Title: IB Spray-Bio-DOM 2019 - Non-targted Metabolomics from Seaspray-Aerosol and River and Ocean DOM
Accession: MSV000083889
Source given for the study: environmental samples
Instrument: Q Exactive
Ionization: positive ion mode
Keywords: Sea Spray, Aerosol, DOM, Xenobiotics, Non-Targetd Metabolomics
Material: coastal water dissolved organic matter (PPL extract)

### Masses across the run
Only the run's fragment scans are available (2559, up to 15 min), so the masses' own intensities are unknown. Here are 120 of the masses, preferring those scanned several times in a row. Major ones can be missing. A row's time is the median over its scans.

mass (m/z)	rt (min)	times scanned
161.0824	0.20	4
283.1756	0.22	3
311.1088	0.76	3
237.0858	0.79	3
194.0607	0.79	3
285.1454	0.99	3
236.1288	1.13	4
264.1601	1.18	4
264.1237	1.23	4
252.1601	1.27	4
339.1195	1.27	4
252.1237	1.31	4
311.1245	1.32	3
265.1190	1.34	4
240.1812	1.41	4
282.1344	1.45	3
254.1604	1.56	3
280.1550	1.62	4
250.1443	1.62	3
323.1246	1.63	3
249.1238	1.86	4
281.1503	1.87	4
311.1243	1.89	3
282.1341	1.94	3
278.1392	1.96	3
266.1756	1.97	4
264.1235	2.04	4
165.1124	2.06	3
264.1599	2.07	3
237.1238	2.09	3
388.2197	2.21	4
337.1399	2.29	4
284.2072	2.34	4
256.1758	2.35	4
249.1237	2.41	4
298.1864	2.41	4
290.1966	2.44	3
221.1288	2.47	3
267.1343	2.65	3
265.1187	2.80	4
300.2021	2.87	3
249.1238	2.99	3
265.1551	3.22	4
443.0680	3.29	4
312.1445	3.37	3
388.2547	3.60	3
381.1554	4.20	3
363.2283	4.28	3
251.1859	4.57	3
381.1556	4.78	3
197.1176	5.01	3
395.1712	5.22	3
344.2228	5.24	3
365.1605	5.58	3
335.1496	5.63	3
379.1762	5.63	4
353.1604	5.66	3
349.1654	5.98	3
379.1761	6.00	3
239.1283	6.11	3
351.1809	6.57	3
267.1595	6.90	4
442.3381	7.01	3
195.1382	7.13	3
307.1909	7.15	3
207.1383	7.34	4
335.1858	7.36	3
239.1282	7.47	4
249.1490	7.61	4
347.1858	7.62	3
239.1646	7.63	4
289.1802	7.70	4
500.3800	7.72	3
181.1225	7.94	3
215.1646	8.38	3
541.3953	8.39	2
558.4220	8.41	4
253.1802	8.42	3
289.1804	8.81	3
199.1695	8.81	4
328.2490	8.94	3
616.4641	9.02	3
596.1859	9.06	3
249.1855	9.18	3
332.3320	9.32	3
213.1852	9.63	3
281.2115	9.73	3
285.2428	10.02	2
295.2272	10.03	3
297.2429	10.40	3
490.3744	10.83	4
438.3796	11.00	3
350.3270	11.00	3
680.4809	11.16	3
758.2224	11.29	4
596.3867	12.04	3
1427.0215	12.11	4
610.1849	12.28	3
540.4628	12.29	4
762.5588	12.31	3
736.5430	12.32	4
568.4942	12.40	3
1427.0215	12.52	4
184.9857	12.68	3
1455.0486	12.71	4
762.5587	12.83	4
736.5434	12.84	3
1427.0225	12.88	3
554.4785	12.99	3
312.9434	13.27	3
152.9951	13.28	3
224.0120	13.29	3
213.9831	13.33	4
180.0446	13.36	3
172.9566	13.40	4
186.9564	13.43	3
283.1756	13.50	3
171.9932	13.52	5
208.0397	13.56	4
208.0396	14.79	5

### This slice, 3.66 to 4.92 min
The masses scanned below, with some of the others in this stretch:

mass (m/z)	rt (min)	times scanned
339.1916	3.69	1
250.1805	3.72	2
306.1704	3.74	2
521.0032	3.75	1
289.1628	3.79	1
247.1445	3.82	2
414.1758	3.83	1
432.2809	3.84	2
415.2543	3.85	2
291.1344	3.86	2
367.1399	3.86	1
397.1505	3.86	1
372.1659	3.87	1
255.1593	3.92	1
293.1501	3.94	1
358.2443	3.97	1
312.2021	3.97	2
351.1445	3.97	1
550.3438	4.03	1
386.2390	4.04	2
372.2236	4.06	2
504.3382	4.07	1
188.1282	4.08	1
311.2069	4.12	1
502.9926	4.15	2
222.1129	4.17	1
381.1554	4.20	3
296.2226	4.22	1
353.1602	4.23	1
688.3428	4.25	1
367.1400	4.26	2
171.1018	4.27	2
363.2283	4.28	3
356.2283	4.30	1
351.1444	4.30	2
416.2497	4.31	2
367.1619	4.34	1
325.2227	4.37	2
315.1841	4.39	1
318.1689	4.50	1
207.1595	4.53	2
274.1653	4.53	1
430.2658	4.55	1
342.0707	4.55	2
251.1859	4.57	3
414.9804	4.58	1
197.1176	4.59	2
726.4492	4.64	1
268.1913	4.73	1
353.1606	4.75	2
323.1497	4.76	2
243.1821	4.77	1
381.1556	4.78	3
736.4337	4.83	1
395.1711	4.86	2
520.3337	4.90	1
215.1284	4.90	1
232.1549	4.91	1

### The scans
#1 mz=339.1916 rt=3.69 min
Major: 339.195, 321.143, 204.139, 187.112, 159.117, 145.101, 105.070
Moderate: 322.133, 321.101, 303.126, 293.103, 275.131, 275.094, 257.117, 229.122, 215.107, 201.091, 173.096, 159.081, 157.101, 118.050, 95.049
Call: Small ions: 159.117 C12H15+, 157.101 C12H13+, 145.101 C11H13+, 118.050 C4H8NO3+, 105.070 C8H9+, 95.049 C6H7O+. Formula candidates: C17H27N2O5+ 0.20.

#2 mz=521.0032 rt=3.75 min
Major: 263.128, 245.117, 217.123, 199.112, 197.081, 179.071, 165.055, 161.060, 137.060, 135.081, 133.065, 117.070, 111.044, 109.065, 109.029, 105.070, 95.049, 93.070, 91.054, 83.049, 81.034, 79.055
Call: Small ions: 137.060 C8H9O2+, 135.081 C9H11O+, 117.070 C9H9+, 111.044 C6H7O2+, 109.065 C7H9O+, 109.029 C6H5O2+, 105.070 C8H9+, 95.049 C6H7O+, 93.070 C7H9+, 91.054 C7H7+, 83.049 C5H7O+, 81.034 C5H5O+, 79.055 C6H7+. Often a marker: 91.054 (benzyl or tropylium); isomers are possible.

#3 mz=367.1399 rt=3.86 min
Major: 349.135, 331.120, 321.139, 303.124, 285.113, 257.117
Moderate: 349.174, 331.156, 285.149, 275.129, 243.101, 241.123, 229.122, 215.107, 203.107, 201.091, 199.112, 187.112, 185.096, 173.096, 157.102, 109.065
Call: Mass differences fit 2 H2O to 331.120, CH2O2 + H2O to 303.124. Small ions: 157.102 C12H13+, 109.065 C7H9O+.

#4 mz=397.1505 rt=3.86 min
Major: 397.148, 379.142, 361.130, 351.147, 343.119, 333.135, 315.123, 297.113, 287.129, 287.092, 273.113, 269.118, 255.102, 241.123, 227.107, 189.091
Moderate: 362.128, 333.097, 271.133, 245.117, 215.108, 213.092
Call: Likely formula C19H24O9 ([M+H]+, ion C19H25O9+). Estimated probability 0.95.
Fragment ions:
  189.091 C12H13O2+
  213.092 C14H13O2+ loss of C5H12O7
  215.108 C14H15O2+ loss of C5H10O7
  227.107 C15H15O2+ loss of C4H10O7
  241.123 C16H17O2+ loss of C3H8O7
  245.117 C15H17O3+ loss of C4H8O6
  255.102 C16H15O3+
  269.118 C17H17O3+
  271.133 C17H19O3+ loss of C2H6O6
  273.113 C16H17O4+ loss of C3H8O5
  287.092 C16H15O5+
  287.129 C17H19O4+ loss of C2H6O5
  297.113 C18H17O4+
  315.123 C18H19O5+
  333.097 C17H17O7+
  333.135 C18H21O6+ loss of CH2O2 + H2O
  343.119 C19H19O6+ loss of 3 H2O
  397.148 precursor

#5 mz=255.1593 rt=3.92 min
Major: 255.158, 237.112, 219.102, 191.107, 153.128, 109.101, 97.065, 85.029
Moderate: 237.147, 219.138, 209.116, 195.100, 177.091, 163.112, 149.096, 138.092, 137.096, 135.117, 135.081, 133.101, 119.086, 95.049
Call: Mass differences fit 2 H2O to 219.138, C6H10O4 to 109.101. Formula candidates: C14H23O4+ 0.88. Under C14H23O4+: fragment formulas: 219.138 C14H19O2+, 191.107 C12H15O2+, 177.091 C11H13O2+, 163.112 C11H15O+, 153.128 C10H17O+, 149.096 C10H13O+, 137.096 C9H13O+, 135.117 C10H15+, 135.081 C9H11O+, 133.101 C10H13+, 119.086 C9H11+, 109.101 C8H13+, 97.065 C6H9O+, 95.049 C6H7O+, 85.029 C4H5O2+.

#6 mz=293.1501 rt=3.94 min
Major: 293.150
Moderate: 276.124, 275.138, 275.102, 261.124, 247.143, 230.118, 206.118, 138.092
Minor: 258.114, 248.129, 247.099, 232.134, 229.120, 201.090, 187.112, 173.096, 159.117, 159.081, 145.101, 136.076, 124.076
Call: Likely formula C15H20N2O4 ([M+H]+, ion C15H21N2O4+). Estimated probability 0.81.
Fragment ions:
  124.076 C7H10NO+ loss of C8H11NO3
  136.076 C8H10NO+ loss of C7H11NO3
  138.092 C8H12NO+ loss of C7H9NO3
  145.101 C11H13+ loss of C4H8N2O4
  159.081 C11H11O+ loss of C4H10N2O3
  159.117 C12H15+ loss of C3H6N2O4
  173.096 C12H13O+ loss of C3H8N2O3
  187.112 C13H15O+ loss of C2H6N2O3
  206.118 C12H16NO2+ loss of C3H5NO2
  230.118 C14H16NO2+ loss of CH5NO2
  232.134 C14H18NO2+ loss of CH3NO2
  248.129 C14H18NO3+ loss of CH3NO
  261.124 C14H17N2O3+ loss of CH4O
  276.124 C15H18NO4+ loss of NH3
  293.150 precursor

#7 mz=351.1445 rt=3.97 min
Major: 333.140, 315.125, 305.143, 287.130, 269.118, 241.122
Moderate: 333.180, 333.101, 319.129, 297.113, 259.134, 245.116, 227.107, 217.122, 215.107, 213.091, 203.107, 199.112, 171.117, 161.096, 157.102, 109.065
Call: Mass differences fit 3 H2O to 297.113, CH2O2 + H2O to 287.130. Small ions: 171.117 C13H15+, 157.102 C12H13+, 109.065 C7H9O+.

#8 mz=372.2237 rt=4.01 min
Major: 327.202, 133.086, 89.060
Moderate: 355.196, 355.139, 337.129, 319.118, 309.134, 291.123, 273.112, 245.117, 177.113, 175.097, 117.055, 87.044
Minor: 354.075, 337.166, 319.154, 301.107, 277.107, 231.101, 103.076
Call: Mass differences fit CH3NO to 327.202. Formula candidates: C15H34NO9+ 0.79. The first would be C15H30O9 as [M+NH4]+. Under C15H34NO9+: assigned product ions: 355.196 C15H31O9+, 327.202 C14H31O8+, 177.113 C8H17O4+, 175.097 C8H15O4+, 133.086 C6H13O3+, 117.055 C5H9O3+, 103.076 C5H11O2+, 89.060 C4H9O2+, 87.044 C4H7O2+.

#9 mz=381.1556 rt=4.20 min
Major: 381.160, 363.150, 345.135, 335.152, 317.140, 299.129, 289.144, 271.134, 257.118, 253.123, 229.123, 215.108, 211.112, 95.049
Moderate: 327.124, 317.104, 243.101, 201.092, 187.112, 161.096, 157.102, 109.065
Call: Ion formula probably C19H25O8+. Estimated probability 0.64.
Fragment ions:
  95.049 C6H7O+
  109.065 C7H9O+
  157.102 C12H13+
  161.096 C11H13O+
  187.112 C13H15O+ loss of C6H10O7
  201.092 C13H13O2+ loss of C6H12O6
  211.112 C15H15O+ loss of C4H10O7
  215.108 C14H15O2+ loss of C5H10O6
  229.123 C15H17O2+ loss of C4H8O6
  243.101 C15H15O3+ loss of C4H10O5
  253.123 C17H17O2+
  257.118 C16H17O3+ loss of C3H8O5
  271.134 C17H19O3+ loss of C2H6O5
  289.144 C17H21O4+ loss of C2H4O4
  299.129 C18H19O4+
  317.104 C17H17O6+
  317.140 C18H21O5+ loss of CH2O2 + H2O
  327.124 C19H19O5+ loss of 3 H2O
  345.135 C19H21O6+ loss of 2 H2O

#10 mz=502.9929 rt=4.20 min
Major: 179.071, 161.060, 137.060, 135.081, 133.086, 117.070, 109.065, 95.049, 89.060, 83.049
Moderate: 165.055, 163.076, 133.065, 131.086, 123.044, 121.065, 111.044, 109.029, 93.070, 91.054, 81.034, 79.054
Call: Small ions: 135.081 C9H11O+, 133.086 C6H13O3+, 131.086 C10H11+, 123.044 C7H7O2+, 121.065 C8H9O+, 117.070 C9H9+, 111.044 C6H7O2+, 109.065 C7H9O+, 109.029 C6H5O2+, 95.049 C6H7O+, 93.070 C7H9+, 91.054 C7H7+, 89.060 C4H9O2+, 83.049 C5H7O+, 81.034 C5H5O+, 79.054 C6H7+. Often a marker: 133.086 (polyethylene glycol unit), 91.054 (benzyl or tropylium), 89.060 (polyethylene glycol unit); isomers are possible.

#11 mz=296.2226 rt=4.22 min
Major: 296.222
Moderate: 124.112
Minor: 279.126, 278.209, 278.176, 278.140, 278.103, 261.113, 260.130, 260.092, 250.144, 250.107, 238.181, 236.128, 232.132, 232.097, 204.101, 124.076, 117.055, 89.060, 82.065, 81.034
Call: The ion is C17H30NO3+.

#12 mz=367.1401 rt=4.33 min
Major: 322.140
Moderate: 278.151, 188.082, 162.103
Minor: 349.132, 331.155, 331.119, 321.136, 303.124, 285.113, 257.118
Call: The ion is C18H23O8+. This scan alone may not settle the call.

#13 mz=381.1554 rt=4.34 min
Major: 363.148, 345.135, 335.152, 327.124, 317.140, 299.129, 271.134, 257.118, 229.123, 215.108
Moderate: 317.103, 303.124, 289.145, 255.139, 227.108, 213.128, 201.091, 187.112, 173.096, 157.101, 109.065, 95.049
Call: Mass differences fit 2 H2O to 345.135, 3 H2O to 327.124, CH2O2 + H2O to 317.140, C6H12O6 to 201.091. Small ions: 157.101 C12H13+, 109.065 C7H9O+, 95.049 C6H7O+.

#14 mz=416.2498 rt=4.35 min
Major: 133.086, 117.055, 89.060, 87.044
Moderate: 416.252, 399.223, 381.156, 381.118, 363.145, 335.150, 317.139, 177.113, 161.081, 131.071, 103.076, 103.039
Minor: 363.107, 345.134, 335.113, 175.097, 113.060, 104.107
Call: [M+NH4]+ of C17H34O10; a weak lead is COC(=O)COCCOCCOCCOCCOCCOCCOCCO or something close to it. Estimated probability 0.52. Class: Carboxylic acids and derivatives.
Fragment ions:
  87.044 C4H7O2+
  89.060 C4H9O2+
  103.039 C4H7O3+
  103.076 C5H11O2+
  113.060 C6H9O2+
  117.055 C5H9O3+
  131.071 C6H11O3+
  133.086 C6H13O3+
  161.081 C7H13O4+
  175.097 C8H15O4+
  177.113 C8H17O4+
  399.223 C17H35O10+ loss of NH3
  416.252 precursor
Chance of each structure for C17H34O10 [M+NH4]+:
  COC(=O)COCCOCCOCCOCCOCCOCCOCCO: 38%
  something else: 62%

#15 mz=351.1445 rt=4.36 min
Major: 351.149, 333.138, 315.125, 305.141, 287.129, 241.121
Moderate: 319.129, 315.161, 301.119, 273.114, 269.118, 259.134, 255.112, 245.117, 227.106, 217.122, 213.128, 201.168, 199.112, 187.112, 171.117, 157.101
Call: Mass differences fit CH2O2 + H2O to 287.129. Small ions: 171.117 C13H15+, 157.101 C12H13+.

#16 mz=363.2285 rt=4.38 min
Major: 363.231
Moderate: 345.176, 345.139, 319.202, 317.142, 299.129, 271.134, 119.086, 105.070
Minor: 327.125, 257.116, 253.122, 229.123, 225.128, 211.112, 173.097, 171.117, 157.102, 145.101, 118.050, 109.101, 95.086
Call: Small ions: 171.117 C13H15+, 157.102 C12H13+, 145.101 C11H13+, 119.086 C9H11+, 118.050 C4H8NO3+, 109.101 C8H13+, 105.070 C8H9+, 95.086 C7H11+.

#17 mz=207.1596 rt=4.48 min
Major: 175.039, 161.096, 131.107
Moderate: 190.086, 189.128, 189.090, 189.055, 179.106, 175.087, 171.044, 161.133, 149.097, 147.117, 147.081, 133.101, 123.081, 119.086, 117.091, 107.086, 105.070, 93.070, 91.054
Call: Likely formula C10H22O4 ([M+H]+, ion C10H23O4+).

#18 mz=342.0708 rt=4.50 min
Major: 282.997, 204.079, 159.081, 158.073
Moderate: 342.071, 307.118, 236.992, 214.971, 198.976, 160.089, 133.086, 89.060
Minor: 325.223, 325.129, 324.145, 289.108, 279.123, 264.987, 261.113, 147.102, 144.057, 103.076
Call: Ion formula probably C15H21BrNO3+. Estimated probability 0.65.
Fragment ions:
  103.076 C5H11O2+
  147.102 C7H15O3+ loss of C8H6BrN
  158.073 C11H10O+•
  159.081 C11H11O+ loss of C4H10BrNO2
  160.089 C11H12O+•
  198.976 C8H8BrO+ loss of C7H13NO2
  204.079 C12H12O3+•
  214.971 C8H8BrO2+ loss of C7H13NO
  236.992 C11H10BrO+ loss of C4H11NO2
  264.987 C12H10BrO2+
  282.997 C12H12BrO3+ loss of C3H9N
  342.071 precursor

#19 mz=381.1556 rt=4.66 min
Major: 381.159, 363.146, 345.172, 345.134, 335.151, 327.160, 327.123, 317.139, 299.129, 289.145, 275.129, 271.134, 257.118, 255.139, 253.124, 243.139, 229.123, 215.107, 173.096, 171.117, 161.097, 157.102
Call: Mass differences fit H2O to 363.146, 2 H2O to 345.134, CH2O2 to 335.151, CH2O2 + H2O to 317.139. Small ions: 171.117 C13H15+, 157.102 C12H13+. Formula candidates: C20H21N4O4+ 0.10.

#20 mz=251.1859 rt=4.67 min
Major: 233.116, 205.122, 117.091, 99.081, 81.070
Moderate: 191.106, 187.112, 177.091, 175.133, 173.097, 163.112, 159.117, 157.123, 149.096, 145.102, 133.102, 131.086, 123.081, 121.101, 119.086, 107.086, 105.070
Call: Small ions: 117.091 C6H13O2+.

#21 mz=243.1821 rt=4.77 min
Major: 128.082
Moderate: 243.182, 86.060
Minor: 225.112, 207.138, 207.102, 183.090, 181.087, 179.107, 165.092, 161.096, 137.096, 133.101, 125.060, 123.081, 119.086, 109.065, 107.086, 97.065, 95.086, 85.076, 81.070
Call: Formula candidates: C11H23N4O2+ 0.74. The first would be C11H22N4O2 as [M+H]+. Under C11H23N4O2+: assigned product ions: 128.082 C5H10N3O+, 123.081 C8H11O+, 119.086 C9H11+, 97.065 C6H9O+, 95.086 C7H11+, 86.060 C4H8NO+, 81.070 C6H9+.

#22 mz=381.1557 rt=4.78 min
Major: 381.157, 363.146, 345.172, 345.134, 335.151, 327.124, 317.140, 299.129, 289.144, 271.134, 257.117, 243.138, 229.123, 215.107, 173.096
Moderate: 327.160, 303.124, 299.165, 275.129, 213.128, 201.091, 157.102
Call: Likely formula C19H24O8 ([M+H]+, ion C19H25O8+). Estimated probability 0.96.
Fragment ions:
  157.102 C12H13+
  173.096 C12H13O+
  201.091 C13H13O2+ loss of C6H12O6
  213.128 C15H17O+ loss of C4H8O7
  215.107 C14H15O2+ loss of C5H10O6
  229.123 C15H17O2+ loss of C4H8O6
  243.138 C16H19O2+ loss of C3H6O6
  257.117 C16H17O3+ loss of C3H8O5
  271.134 C17H19O3+ loss of C2H6O5
  275.129 C16H19O4+ loss of C3H6O4
  289.144 C17H21O4+ loss of C2H4O4
  299.129 C18H19O4+
  317.140 C18H21O5+ loss of CH2O2 + H2O
  327.124 C19H19O5+ loss of 3 H2O
  345.134 C19H21O6+ loss of 2 H2O
  381.157 precursor

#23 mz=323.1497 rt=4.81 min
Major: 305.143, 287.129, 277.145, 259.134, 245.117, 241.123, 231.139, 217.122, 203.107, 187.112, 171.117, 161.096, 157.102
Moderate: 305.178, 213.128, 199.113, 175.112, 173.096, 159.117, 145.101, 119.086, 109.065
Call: Mass differences fit 2 H2O to 287.129, CH2O2 to 277.145, CH2O2 + H2O to 259.134, C6H10O5 to 161.096. Small ions: 171.117 C13H15+, 159.117 C12H15+, 157.102 C12H13+, 145.101 C11H13+, 119.086 C9H11+, 109.065 C7H9O+.

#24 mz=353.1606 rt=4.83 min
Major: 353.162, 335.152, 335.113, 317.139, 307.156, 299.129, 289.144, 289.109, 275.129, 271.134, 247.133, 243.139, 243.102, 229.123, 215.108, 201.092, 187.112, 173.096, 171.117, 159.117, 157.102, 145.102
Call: Likely formula C18H24O7 ([M+H]+, ion C18H25O7+). Estimated probability 0.85.
Fragment ions:
  145.102 C11H13+
  157.102 C12H13+ loss of C6H12O7
  159.117 C12H15+ loss of C6H10O7
  171.117 C13H15+ loss of C5H10O7
  173.096 C12H13O+ loss of C6H12O6
  187.112 C13H15O+ loss of C5H10O6
  201.092 C13H13O2+ loss of C5H12O5
  215.108 C14H15O2+ loss of C4H10O5
  229.123 C15H17O2+ loss of C3H8O5
  243.102 C15H15O3+
  243.139 C16H19O2+ loss of C2H6O5
  247.133 C15H19O3+ loss of C3H6O4
  271.134 C17H19O3+
  275.129 C16H19O4+ loss of C2H6O3
  289.109 C16H17O5+
  289.144 C17H21O4+ loss of CH2O2 + H2O
  299.129 C18H19O4+ loss of 3 H2O
  307.156 C17H23O5+ loss of CH2O2
  317.139 C18H21O5+ loss of 2 H2O
  353.162 precursor

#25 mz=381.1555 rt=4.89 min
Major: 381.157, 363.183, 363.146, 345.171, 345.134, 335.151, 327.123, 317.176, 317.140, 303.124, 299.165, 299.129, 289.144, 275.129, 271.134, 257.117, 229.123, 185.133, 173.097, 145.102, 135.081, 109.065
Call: Likely formula C19H24O8 ([M+H]+, ion C19H25O8+). Estimated probability 0.95.
Fragment ions:
  109.065 C7H9O+
  135.081 C9H11O+
  145.102 C11H13+
  173.097 C12H13O+
  185.133 C14H17+ loss of C5H8O8
  229.123 C15H17O2+ loss of C4H8O6
  257.117 C16H17O3+ loss of C3H8O5
  271.134 C17H19O3+ loss of C2H6O5
  275.129 C16H19O4+ loss of C3H6O4
  289.144 C17H21O4+ loss of C2H4O4
  299.129 C18H19O4+
  303.124 C17H19O5+ loss of C2H6O3
  317.140 C18H21O5+ loss of CH2O2 + H2O
  327.123 C19H19O5+ loss of 3 H2O
  345.134 C19H21O6+ loss of 2 H2O
  381.157 precursor

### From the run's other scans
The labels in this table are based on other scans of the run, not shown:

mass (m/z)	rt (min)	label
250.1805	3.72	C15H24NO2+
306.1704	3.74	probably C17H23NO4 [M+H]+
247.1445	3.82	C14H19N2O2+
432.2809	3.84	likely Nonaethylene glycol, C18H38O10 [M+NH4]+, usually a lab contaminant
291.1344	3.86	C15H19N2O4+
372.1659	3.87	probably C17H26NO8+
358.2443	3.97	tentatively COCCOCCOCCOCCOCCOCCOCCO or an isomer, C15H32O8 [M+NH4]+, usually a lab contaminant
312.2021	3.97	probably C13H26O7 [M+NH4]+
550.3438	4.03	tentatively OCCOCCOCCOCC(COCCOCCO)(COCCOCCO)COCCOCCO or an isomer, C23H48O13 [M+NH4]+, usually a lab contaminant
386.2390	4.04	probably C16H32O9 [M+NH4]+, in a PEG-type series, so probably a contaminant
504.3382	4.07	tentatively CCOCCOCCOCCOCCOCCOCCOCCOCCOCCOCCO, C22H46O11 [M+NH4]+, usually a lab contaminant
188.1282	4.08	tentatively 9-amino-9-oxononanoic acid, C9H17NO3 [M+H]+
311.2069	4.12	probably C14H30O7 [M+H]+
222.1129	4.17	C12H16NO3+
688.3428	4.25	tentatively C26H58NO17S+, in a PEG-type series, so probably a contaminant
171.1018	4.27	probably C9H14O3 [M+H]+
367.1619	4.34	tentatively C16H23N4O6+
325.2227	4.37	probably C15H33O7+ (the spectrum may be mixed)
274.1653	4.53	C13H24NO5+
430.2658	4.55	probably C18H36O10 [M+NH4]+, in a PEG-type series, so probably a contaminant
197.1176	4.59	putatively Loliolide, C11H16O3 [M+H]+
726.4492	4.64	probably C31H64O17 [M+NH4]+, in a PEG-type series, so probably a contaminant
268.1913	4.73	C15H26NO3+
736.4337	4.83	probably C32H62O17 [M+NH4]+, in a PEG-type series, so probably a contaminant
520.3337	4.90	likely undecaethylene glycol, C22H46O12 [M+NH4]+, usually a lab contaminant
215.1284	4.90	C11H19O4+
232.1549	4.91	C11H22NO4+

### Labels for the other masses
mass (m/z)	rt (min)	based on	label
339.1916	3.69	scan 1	unlabelled
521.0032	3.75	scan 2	unlabelled
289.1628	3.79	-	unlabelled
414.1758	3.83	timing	probably [M+NH4]+ of the molecule that gives 397.1505 (C19H24O9)
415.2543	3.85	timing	probably [M+H]+ of the molecule that gives 432.2809 (likely Nonaethylene glycol), usually a lab contaminant
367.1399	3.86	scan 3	unlabelled
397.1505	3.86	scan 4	probably C19H24O9 [M+H]+
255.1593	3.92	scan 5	unlabelled
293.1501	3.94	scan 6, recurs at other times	probably C15H20N2O4 [M+H]+ (perhaps background, or a peak's tail)
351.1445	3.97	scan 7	unlabelled
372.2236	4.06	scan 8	unlabelled
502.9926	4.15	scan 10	unlabelled
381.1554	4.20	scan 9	tentatively C19H25O8+
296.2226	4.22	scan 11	probably C17H30NO3+
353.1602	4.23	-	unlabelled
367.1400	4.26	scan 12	probably C18H23O8+
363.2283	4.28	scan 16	unlabelled
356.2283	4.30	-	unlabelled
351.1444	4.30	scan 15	unlabelled
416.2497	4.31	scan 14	tentatively COC(=O)COCCOCCOCCOCCOCCOCCOCCO or an isomer, C17H34O10 [M+NH4]+, usually a lab contaminant
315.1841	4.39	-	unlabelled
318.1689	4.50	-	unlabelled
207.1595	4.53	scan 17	probably C10H22O4 [M+H]+
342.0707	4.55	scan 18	tentatively C15H21BrNO3+
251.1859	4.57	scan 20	unlabelled
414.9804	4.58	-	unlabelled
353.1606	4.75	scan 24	probably C18H24O7 [M+H]+
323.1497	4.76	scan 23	unlabelled
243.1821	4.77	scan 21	unlabelled
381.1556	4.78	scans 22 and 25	probably C19H24O8 [M+H]+
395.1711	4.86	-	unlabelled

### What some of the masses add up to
- At 3.84 min, 2 masses probably come from one molecule, likely Nonaethylene glycol (C18H38O10), usually a lab contaminant: 432.2809 [M+NH4]+ and 415.2543 [M+H]+.
- At 3.86 min, 2 masses probably come from one molecule, C19H24O9: 397.1505 [M+H]+ and 414.1758 [M+NH4]+.